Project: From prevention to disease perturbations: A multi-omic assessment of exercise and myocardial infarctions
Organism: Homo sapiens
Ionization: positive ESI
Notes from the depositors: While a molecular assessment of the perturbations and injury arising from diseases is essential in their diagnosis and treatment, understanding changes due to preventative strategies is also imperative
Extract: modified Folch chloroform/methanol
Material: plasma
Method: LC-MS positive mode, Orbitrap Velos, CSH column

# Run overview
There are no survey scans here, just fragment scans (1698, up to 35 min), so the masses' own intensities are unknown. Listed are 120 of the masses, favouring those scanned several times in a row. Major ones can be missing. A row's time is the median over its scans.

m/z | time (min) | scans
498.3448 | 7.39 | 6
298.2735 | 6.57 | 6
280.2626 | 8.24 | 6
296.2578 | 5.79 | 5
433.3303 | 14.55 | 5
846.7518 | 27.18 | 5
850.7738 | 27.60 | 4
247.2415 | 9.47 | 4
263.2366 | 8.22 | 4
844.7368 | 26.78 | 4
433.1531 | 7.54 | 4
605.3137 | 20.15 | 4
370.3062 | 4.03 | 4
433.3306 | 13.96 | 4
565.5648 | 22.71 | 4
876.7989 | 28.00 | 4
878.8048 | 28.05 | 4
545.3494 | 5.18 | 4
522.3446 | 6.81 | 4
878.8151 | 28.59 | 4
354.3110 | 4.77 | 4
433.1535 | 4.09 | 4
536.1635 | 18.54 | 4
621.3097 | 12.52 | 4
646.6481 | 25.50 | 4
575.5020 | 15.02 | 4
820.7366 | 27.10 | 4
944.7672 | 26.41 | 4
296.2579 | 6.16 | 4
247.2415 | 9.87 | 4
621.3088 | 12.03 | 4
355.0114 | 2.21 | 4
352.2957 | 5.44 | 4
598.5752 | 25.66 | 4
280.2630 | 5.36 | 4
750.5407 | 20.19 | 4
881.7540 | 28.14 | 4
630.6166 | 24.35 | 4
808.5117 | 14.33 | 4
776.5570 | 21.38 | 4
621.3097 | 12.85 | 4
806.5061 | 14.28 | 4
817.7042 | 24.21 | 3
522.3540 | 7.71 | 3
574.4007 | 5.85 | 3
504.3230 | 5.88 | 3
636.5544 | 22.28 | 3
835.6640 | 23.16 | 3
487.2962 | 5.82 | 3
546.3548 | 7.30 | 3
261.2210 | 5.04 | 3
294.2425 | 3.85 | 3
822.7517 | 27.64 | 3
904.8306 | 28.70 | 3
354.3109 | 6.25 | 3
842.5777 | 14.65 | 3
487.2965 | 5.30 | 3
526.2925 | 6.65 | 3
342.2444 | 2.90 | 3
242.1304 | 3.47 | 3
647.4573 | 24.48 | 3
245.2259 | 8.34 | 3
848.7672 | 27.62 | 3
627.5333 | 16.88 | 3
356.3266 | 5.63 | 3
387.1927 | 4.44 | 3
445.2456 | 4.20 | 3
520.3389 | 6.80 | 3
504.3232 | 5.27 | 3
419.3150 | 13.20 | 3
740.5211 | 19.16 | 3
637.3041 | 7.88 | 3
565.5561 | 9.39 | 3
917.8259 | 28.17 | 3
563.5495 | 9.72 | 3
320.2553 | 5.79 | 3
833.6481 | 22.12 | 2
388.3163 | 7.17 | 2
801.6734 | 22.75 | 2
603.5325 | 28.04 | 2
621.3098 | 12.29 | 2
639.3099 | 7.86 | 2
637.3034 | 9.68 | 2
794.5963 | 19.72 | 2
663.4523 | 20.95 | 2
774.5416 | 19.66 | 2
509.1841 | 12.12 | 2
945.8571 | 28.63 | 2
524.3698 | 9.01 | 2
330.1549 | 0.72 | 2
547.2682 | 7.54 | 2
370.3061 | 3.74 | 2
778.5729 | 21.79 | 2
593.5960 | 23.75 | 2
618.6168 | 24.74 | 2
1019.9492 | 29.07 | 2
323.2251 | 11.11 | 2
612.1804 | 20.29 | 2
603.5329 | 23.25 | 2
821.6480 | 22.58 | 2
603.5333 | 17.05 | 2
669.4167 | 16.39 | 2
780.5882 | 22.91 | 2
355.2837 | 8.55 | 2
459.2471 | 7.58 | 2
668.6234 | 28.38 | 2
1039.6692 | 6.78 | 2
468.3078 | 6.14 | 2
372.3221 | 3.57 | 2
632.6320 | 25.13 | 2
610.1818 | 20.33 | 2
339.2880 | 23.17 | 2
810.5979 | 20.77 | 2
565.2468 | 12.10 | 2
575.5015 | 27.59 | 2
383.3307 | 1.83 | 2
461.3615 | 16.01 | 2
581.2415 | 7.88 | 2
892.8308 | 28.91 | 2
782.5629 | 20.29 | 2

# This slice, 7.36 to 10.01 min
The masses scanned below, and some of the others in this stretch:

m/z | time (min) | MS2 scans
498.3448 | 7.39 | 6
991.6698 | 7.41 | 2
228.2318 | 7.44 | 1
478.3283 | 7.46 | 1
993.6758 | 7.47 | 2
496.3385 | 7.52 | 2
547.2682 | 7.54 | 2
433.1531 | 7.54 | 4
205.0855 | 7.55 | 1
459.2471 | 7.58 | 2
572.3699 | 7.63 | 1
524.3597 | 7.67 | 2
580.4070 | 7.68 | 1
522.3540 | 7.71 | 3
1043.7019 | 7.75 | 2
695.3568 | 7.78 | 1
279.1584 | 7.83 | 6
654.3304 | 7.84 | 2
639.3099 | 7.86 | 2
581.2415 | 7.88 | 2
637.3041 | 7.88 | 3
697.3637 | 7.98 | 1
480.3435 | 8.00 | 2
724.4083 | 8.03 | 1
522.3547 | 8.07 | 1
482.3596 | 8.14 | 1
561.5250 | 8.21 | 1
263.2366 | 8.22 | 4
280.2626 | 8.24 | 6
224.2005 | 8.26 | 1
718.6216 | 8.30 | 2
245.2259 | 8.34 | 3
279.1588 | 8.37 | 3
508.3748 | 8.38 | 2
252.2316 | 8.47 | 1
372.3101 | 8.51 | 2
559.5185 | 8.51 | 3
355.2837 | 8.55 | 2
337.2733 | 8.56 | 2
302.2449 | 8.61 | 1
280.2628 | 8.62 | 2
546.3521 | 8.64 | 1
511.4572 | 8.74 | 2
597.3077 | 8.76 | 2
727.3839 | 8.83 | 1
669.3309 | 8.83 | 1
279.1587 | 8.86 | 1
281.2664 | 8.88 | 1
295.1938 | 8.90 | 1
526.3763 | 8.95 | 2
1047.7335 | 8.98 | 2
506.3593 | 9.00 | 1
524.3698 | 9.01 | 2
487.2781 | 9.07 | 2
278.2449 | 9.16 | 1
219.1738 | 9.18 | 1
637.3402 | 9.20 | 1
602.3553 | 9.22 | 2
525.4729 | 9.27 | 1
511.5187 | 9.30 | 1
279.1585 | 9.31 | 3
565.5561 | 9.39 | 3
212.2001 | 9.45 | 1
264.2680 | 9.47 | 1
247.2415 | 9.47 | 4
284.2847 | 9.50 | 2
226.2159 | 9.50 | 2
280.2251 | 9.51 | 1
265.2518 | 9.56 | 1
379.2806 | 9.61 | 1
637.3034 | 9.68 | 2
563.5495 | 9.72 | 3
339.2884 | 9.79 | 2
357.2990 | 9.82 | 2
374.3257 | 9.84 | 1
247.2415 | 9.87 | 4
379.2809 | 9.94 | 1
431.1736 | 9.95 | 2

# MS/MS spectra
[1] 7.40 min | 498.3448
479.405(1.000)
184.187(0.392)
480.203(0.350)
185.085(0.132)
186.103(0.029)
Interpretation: Ion formula probably C24H51NO7P+. What was isolated is the M+2 isotope of that ion.

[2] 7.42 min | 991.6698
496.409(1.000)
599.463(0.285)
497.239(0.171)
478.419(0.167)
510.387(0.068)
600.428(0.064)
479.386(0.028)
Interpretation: Ion formula C48H101N2O14P2+; adduct and structure open. A better scan would help confirm this.

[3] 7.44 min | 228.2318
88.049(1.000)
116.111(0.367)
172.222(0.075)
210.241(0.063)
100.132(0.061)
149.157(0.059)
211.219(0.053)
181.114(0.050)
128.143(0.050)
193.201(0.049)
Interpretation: Ion formula probably C14H30NO+. A better scan would help confirm this.

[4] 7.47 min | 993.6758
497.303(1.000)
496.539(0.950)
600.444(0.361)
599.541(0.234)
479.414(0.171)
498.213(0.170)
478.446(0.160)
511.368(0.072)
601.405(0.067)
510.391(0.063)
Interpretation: Ion formula C48H101N2O14P2+; adduct and structure open. What was isolated is the M+2 isotope of that ion.

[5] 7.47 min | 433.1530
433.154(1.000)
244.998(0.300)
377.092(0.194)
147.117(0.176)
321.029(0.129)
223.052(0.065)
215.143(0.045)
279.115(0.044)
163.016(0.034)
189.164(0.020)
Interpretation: Losses from the precursor: C4H8 to 377.092. Fragments with one fitting formula: 147.117 C11H15+. Ranked ion formulas (unconfirmed): C24H27NaO4P+ 0.18.

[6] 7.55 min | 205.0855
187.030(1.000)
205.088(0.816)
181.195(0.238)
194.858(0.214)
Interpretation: Ion formula probably C12H13O3+.

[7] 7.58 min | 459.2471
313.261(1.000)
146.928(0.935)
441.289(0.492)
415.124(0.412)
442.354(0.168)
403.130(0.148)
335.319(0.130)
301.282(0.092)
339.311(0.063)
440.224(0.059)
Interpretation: Ion formula probably C21H41NaO7P+. A better scan would help confirm this.

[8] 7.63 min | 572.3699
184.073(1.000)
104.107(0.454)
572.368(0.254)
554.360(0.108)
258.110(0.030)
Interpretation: LPC 22:4, C30H54NO7P, [M+H]+; lysophosphatidylcholine by its class-specific fragments. The chain is known only by its carbons and double bonds.
Assigned peaks: 104.107 = C5H14NO+ | 184.073 = C5H15NO4P+ | 554.360 = C30H53NO6P+ (H2O lost) | 572.368 = C30H55NO7P+ precursor

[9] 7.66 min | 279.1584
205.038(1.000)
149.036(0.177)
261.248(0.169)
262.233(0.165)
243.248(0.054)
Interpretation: Ion formula probably C16H23O4+. Much of the strong signal is not assigned to this ion.

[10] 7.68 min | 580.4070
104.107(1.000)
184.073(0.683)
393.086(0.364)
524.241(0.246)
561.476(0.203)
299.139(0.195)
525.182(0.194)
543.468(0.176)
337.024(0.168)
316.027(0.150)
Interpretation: Ion formula probably C28H59N3O7P+. A better scan would help confirm this.

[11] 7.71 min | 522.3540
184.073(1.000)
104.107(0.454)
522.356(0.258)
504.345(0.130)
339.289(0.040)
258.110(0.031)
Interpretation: Level 3: LPC 18:1 | C26H52NO7P | [M+H]+.
Assigned peaks: 104.107 = C5H14NO+ | 184.073 = C5H15NO4P+ | 339.289 = C21H39O3+ (C5H14NO4P lost) | 504.345 = C26H51NO6P+ (H2O lost) | 522.356 = C26H53NO7P+ precursor

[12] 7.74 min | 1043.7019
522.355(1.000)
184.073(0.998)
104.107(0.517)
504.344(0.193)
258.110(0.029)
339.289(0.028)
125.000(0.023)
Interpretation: Appears at about the same time as scan 11, and the two masses fit one molecule, C26H52NO7P, as [M+H]+ there and [2M+H]+ here. So this ion is probably C52H105N2O14P2+.
Assigned peaks: 104.107 = C5H14NO+ | 184.073 = C5H15NO4P+ | 504.344 = C26H51NO6P+

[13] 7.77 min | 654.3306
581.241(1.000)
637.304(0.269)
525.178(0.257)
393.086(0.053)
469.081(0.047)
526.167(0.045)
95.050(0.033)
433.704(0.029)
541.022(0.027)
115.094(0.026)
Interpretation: Ion formula probably C33H54NO8P2+.
Assigned peaks: 393.086 = C15H23O8P2+ | 525.178 = C25H35O8P2+ (C8H19N lost) | 581.241 = C29H43O8P2+ (C4H11N lost) | 637.304 = C33H51O8P2+ (NH3 lost)
Candidates for C33H50O8P2 [M+NH4]+, with the chance of each: CC(C)(C)c1ccc(OP2(=O)OCC3(CO2)COP(=O)(Oc2ccc(C(C)(C)C)cc2C(C)(C)C)OC3)c(C(C)(C)C)c1 (0.33) | none of these (0.67)

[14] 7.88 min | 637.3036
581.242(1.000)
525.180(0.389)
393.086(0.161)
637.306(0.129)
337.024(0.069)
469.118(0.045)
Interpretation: Losses from the precursor: C4H8 to 581.242. Ranked ion formulas (unconfirmed): C27H50NaO15+ 0.42; C29H49O15+ 0.27.

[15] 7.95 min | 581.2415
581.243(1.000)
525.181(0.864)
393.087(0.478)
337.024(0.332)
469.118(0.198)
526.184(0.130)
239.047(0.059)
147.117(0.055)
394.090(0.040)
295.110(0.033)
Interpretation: Losses from the precursor: C4H8 to 525.181. Fragments with one fitting formula: 147.117 C11H15+.

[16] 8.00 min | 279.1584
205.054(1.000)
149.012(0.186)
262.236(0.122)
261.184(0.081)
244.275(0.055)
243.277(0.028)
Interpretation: Ion formula C16H23O4+; adduct and structure open. A better scan would help confirm this. Much of the strong signal is not assigned to this ion.

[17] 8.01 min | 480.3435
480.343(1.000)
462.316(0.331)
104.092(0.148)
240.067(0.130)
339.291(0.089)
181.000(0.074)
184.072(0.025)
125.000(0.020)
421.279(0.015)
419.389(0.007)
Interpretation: Ion formula C24H51NO6P+; adduct and structure open. A better scan would help confirm this.

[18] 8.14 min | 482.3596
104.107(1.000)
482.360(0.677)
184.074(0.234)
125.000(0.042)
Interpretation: Probably LPC O-16:0, C24H52NO6P, as [M+H]+.
Assigned peaks: 104.107 = C5H14NO+ | 125.000 = C2H6O4P+ | 184.074 = C5H15NO4P+ | 482.360 = C24H53NO6P+ precursor

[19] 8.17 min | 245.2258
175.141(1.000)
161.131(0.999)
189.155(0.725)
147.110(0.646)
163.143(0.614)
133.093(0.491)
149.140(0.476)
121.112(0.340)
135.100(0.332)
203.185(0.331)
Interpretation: Ion formula C18H29+; adduct and structure open. Possibly formed in the source. Much of the strong signal is not assigned to this ion.

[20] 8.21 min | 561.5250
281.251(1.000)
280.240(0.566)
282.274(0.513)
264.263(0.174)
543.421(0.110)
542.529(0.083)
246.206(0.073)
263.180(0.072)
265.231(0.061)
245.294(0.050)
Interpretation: Ion formula probably C36H67N2O2+. What was isolated is the M+2 isotope of that ion.

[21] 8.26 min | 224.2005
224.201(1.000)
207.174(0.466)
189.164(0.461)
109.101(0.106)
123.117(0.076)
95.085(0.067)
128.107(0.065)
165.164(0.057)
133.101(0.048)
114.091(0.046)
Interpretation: Tentatively the lipid FA 14:2 amide (C14H25NO, [M+H]+).
Assigned peaks: 95.085 = C7H11+ (C7H15NO lost) | 109.101 = C8H13+ (C6H13NO lost) | 114.091 = C6H12NO+ (C8H14 lost) | 123.117 = C9H15+ (C5H11NO lost) | 128.107 = C7H14NO+ (C7H12 lost) | 165.164 = C12H21+ (C2H5NO lost) | 189.164 = C14H21+ (H2O + NH3 lost) | 207.174 = C14H23O+ (NH3 lost) | 224.201 = C14H26NO+ precursor

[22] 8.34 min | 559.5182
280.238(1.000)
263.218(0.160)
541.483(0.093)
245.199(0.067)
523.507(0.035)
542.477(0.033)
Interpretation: Ion formula probably C36H67N2O2+. This ion alone may not settle the call.

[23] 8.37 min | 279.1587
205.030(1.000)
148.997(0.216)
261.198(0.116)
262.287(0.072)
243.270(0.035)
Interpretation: Ion formula C16H23O4+; adduct and structure open. A better scan would help confirm this. Much of the strong signal is not assigned to this ion.

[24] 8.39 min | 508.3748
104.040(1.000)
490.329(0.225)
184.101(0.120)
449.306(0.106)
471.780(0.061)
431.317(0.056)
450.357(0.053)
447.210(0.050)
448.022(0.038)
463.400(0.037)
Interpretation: Ion formula probably C26H55NO6P+.

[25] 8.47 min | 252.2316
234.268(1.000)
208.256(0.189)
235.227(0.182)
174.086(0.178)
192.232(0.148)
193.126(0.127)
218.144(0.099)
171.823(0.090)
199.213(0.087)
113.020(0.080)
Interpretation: Ion formula probably C16H30NO+. A better scan would help confirm this.

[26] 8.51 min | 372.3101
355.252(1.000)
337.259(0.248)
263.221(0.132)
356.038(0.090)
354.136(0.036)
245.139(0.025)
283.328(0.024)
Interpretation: Ion formula C21H42NO4+; adduct and structure open. Much of the strong signal is not assigned to this ion.

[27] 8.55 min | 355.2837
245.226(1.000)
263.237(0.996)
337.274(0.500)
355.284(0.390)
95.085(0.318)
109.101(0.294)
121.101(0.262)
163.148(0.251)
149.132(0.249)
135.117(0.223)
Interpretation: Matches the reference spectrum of MG 18:2: C21H38O4, ion [M+H]+. (monoacylglycerol).
Assigned peaks: 95.085 = C7H11+ | 109.101 = C8H13+ | 121.101 = C9H13+ | 135.117 = C10H15+ | 149.132 = C11H17+ | 163.148 = C12H19+ (C9H20O4 lost) | 245.226 = C18H29+ | 263.237 = C18H31O+ (C3H8O3 lost) | 337.274 = C21H37O3+ (H2O lost) | 355.284 = C21H39O4+ precursor

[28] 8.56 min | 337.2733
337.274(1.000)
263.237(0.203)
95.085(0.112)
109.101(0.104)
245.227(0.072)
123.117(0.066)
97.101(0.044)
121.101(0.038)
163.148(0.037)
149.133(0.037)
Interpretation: Appears at about the same time as scan 27, and the two masses fit one molecule, C21H38O4, as [M+H]+ there and [M+H-H2O]+ here. That would make the ion C21H37O3+.
Assigned peaks: 95.085 = C7H11+ | 97.101 = C7H13+ | 109.101 = C8H13+ | 121.101 = C9H13+ | 123.117 = C9H15+ | 149.133 = C11H17+ (C10H20O3 lost) | 163.148 = C12H19+ (C9H18O3 lost) | 245.227 = C18H29+ (C3H8O3 lost) | 263.237 = C18H31O+ (C3H6O2 lost) | 337.274 = C21H37O3+ precursor

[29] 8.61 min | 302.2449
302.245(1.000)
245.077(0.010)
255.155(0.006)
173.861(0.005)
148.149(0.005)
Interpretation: Ion formula C18H33NNaO+; adduct and structure open. This ion alone may not settle the call.

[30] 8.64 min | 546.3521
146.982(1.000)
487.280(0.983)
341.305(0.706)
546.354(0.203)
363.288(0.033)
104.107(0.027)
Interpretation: Probably LPC 18:0, C26H54NO7P, as [M+Na]+.
Assigned peaks: 146.982 = C2H5NaO4P+ | 341.305 = C21H41O3+ | 487.280 = C23H45NaO7P+ (C3H9N lost) | 546.354 = C26H54NNaO7P+ precursor

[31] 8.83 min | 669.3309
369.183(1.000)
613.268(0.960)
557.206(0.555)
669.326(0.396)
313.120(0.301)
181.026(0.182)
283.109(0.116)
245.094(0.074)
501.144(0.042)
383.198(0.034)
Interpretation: Losses from the precursor: C4H8 to 613.268. Ranked ion formulas (unconfirmed): C34H55O9P2+ 0.09.

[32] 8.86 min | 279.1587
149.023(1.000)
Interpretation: C16H23O4+; most likely C16H22O4 as [M+H]+. No structure assigned. Class: Benzene and substituted derivatives.
Assigned peaks: 149.023 = C8H5O3+ (C8H18O lost)
Candidates for C16H22O4 [M+H]+, with the chance of each: Diisobutyl phthalate, CC(C)COC(=O)c1ccccc1C(=O)OCC(C)C (0.27) | Dibutyl phthalate, CCCCOC(=O)c1ccccc1C(=O)OCCCC (0.07) | Octyl hydrogen phthalate, CCCCCCCCOC(=O)c1ccccc1C(=O)O (0.04) | none of these (0.62)

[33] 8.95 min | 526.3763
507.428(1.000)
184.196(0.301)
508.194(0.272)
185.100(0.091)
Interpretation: Ion formula C26H55NO7P+; adduct and structure open. What was isolated is the M+2 isotope of that ion.

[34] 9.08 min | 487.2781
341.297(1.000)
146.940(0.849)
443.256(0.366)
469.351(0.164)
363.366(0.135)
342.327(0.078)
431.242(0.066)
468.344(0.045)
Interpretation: Ion formula probably C23H45NaO7P+. A better scan would help confirm this.

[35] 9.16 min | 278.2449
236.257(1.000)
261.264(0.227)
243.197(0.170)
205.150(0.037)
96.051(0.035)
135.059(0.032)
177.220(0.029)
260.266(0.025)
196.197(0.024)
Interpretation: Ion formula probably C16H33NNaO+. This ion alone may not settle the call. Much of the strong signal is not assigned to this ion.

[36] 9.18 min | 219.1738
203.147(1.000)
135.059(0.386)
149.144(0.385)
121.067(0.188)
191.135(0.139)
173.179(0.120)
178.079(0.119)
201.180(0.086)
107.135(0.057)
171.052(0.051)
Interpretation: Ion formula probably C15H23O+. A better scan would help confirm this. Much of the strong signal is not assigned to this ion.

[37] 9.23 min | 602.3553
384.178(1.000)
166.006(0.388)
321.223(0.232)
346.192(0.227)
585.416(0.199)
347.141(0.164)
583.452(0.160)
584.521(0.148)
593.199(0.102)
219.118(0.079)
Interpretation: Ion formula C34H49N3NaO5+; adduct and structure open. A better scan would help confirm this.

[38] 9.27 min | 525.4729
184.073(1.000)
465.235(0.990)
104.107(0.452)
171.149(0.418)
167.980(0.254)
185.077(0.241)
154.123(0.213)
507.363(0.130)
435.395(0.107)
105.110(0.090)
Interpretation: Fragments with one fitting formula: 171.149 C9H19N2O+, 154.123 C9H16NO+, 104.107 C5H14NO+. Possible markers: 104.107 (choline).

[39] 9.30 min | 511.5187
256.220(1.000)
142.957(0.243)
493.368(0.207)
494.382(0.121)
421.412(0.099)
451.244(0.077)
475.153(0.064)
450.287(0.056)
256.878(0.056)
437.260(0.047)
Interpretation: Ion formula probably C32H67N2O2+. A better scan would help confirm this.

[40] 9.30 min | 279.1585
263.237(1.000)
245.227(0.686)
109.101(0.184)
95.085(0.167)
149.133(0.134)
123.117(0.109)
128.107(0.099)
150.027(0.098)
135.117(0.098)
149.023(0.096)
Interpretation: C16H23O4+; most likely C16H22O4 as [M+H]+. No structure assigned. Much of the strong signal is not assigned to this ion.

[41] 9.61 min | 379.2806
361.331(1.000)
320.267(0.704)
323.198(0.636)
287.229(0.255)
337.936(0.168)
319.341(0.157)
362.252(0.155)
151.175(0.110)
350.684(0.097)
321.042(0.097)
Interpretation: Ion formula C21H40NaO4+; adduct and structure open. This ion alone may not settle the call.

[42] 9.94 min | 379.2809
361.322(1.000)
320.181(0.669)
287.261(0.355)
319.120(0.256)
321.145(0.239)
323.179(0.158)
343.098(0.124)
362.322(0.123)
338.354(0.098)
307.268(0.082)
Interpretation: Ion formula C21H40NaO4+; adduct and structure open. This ion alone may not settle the call.

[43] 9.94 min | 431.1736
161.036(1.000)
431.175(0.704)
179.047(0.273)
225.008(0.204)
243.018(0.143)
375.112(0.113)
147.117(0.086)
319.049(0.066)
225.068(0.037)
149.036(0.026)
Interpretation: Ion formula probably C20H33O6P2+.
Assigned peaks: 147.117 = C11H15+ | 161.036 = C6H10O3P+ | 225.008 = C6H11O5P2+ | 243.018 = C6H13O6P2+ (C14H20 lost) | 319.049 = C12H17O6P2+ (C8H16 lost) | 375.112 = C16H25O6P2+ (C4H8 lost) | 431.175 = C20H33O6P2+ precursor
Candidates for C20H32O6P2 [M+H]+, with the chance of each: COP1OCC2(CO1)COP(Oc1ccc(C(C)(C)C)cc1C(C)(C)C)OC2 (in silico) (0.18) | none of these (0.82)

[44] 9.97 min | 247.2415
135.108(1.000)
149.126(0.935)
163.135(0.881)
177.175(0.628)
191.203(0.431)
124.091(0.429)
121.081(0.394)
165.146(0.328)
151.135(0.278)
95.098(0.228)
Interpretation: Ion formula probably C18H31+. A better scan would help confirm this. Much of the strong signal is not assigned to this ion.

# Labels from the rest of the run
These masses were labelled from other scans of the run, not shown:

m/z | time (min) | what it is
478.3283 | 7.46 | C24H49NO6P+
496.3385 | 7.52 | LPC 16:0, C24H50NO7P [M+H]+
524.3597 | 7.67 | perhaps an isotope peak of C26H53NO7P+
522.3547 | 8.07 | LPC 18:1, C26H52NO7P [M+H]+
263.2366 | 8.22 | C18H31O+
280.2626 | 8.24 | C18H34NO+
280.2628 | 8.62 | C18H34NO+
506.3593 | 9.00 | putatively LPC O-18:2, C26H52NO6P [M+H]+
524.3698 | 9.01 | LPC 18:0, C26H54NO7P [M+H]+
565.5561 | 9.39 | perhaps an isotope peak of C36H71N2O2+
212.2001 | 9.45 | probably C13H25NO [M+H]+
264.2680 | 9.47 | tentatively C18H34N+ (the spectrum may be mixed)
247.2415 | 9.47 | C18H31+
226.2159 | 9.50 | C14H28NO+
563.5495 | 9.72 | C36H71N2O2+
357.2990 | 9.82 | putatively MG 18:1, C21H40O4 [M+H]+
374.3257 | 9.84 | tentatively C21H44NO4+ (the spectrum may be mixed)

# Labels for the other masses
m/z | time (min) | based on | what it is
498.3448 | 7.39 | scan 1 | perhaps an isotope peak of C24H51NO7P+
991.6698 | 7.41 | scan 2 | probably C48H101N2O14P2+
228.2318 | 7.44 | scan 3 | tentatively C14H30NO+
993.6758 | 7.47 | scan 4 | perhaps an isotope peak of C48H101N2O14P2+
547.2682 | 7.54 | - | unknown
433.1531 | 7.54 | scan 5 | unknown
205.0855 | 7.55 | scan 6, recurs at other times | tentatively C12H13O3+ (perhaps background, or a peak's tail)
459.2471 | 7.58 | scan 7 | tentatively C21H41NaO7P+
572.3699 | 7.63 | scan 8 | LPC 22:4, C30H54NO7P [M+H]+
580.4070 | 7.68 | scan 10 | tentatively C28H59N3O7P+
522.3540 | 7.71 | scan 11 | LPC 18:1, C26H52NO7P [M+H]+
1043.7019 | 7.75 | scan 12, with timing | probably [2M+H]+ of the molecule that gives 522.3540 (LPC 18:1)
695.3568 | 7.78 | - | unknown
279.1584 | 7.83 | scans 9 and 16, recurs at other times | tentatively C16H23O4+ (the spectrum may be mixed) (perhaps background, or a peak's tail)
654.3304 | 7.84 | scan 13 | tentatively C33H54NO8P2+
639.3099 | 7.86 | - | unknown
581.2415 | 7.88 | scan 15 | unknown
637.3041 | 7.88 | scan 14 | unknown
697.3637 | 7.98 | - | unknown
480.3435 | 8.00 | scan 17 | probably C24H51NO6P+
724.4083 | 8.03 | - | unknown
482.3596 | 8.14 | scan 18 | likely LPC O-16:0, C24H52NO6P [M+H]+
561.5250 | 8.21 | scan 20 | perhaps an isotope peak of C36H67N2O2+
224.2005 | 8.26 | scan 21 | tentatively FA 14:2 amide, C14H25NO [M+H]+
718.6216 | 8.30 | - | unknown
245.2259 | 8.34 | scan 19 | probably C18H29+ (the spectrum may be mixed)
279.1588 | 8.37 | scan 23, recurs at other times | probably C16H23O4+ (the spectrum may be mixed) (perhaps background, or a peak's tail)
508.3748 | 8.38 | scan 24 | tentatively C26H55NO6P+
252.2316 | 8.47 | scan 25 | tentatively C16H30NO+
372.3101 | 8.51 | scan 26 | probably C21H42NO4+ (the spectrum may be mixed)
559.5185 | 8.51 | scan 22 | tentatively C36H67N2O2+
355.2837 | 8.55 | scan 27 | putatively MG 18:2, C21H38O4 [M+H]+
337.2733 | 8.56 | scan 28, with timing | probably [M+H-H2O]+ of the molecule that gives 355.2837 (putatively MG 18:2)
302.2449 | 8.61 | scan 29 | probably C18H33NNaO+
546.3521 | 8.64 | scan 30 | likely LPC 18:0, C26H54NO7P [M+Na]+
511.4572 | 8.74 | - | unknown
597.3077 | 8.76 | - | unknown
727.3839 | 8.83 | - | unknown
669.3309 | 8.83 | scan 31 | unknown
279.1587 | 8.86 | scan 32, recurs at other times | probably C16H22O4 [M+H]+ (perhaps background, or a peak's tail)
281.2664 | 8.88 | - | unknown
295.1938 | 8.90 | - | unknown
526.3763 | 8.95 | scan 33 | perhaps an isotope peak of C26H55NO7P+
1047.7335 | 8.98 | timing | probably [2M+H]+ of the molecule that gives 524.3698 (LPC 18:0)
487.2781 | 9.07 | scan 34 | tentatively C23H45NaO7P+
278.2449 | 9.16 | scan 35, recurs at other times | tentatively C16H33NNaO+ (the spectrum may be mixed) (perhaps background, or a peak's tail)
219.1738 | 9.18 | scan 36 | tentatively C15H23O+ (the spectrum may be mixed)
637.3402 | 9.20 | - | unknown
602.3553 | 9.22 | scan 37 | probably C34H49N3NaO5+
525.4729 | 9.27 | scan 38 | unknown
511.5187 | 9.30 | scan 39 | tentatively C32H67N2O2+
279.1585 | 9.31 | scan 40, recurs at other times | probably C16H22O4 [M+H]+ (the spectrum may be mixed) (perhaps background, or a peak's tail)
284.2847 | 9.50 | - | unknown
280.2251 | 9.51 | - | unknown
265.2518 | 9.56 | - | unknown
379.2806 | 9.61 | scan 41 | probably C21H40NaO4+
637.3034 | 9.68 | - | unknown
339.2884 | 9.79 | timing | probably [M+H-H2O]+ of the molecule that gives 357.2990 (putatively MG 18:1)
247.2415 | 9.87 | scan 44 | tentatively C18H31+ (the spectrum may be mixed)
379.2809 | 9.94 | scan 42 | probably C21H40NaO4+
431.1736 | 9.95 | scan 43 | tentatively C20H33O6P2+

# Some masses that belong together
- At 7.71 min, 2 masses probably come from one molecule, LPC 18:1 (C26H52NO7P): 522.3540 [M+H]+ and 1043.7019 [2M+H]+.
- At 8.55 min, 2 masses probably come from one molecule, putatively MG 18:2 (C21H38O4): 355.2837 [M+H]+ and 337.2733 [M+H-H2O]+.
- At 9.01 min, 2 masses probably come from one molecule, LPC 18:0 (C26H54NO7P): 524.3698 [M+H]+ and 1047.7335 [2M+H]+.
- At 9.82 min, 2 masses probably come from one molecule, putatively MG 18:1 (C21H40O4): 357.2990 [M+H]+ and 339.2884 [M+H-H2O]+.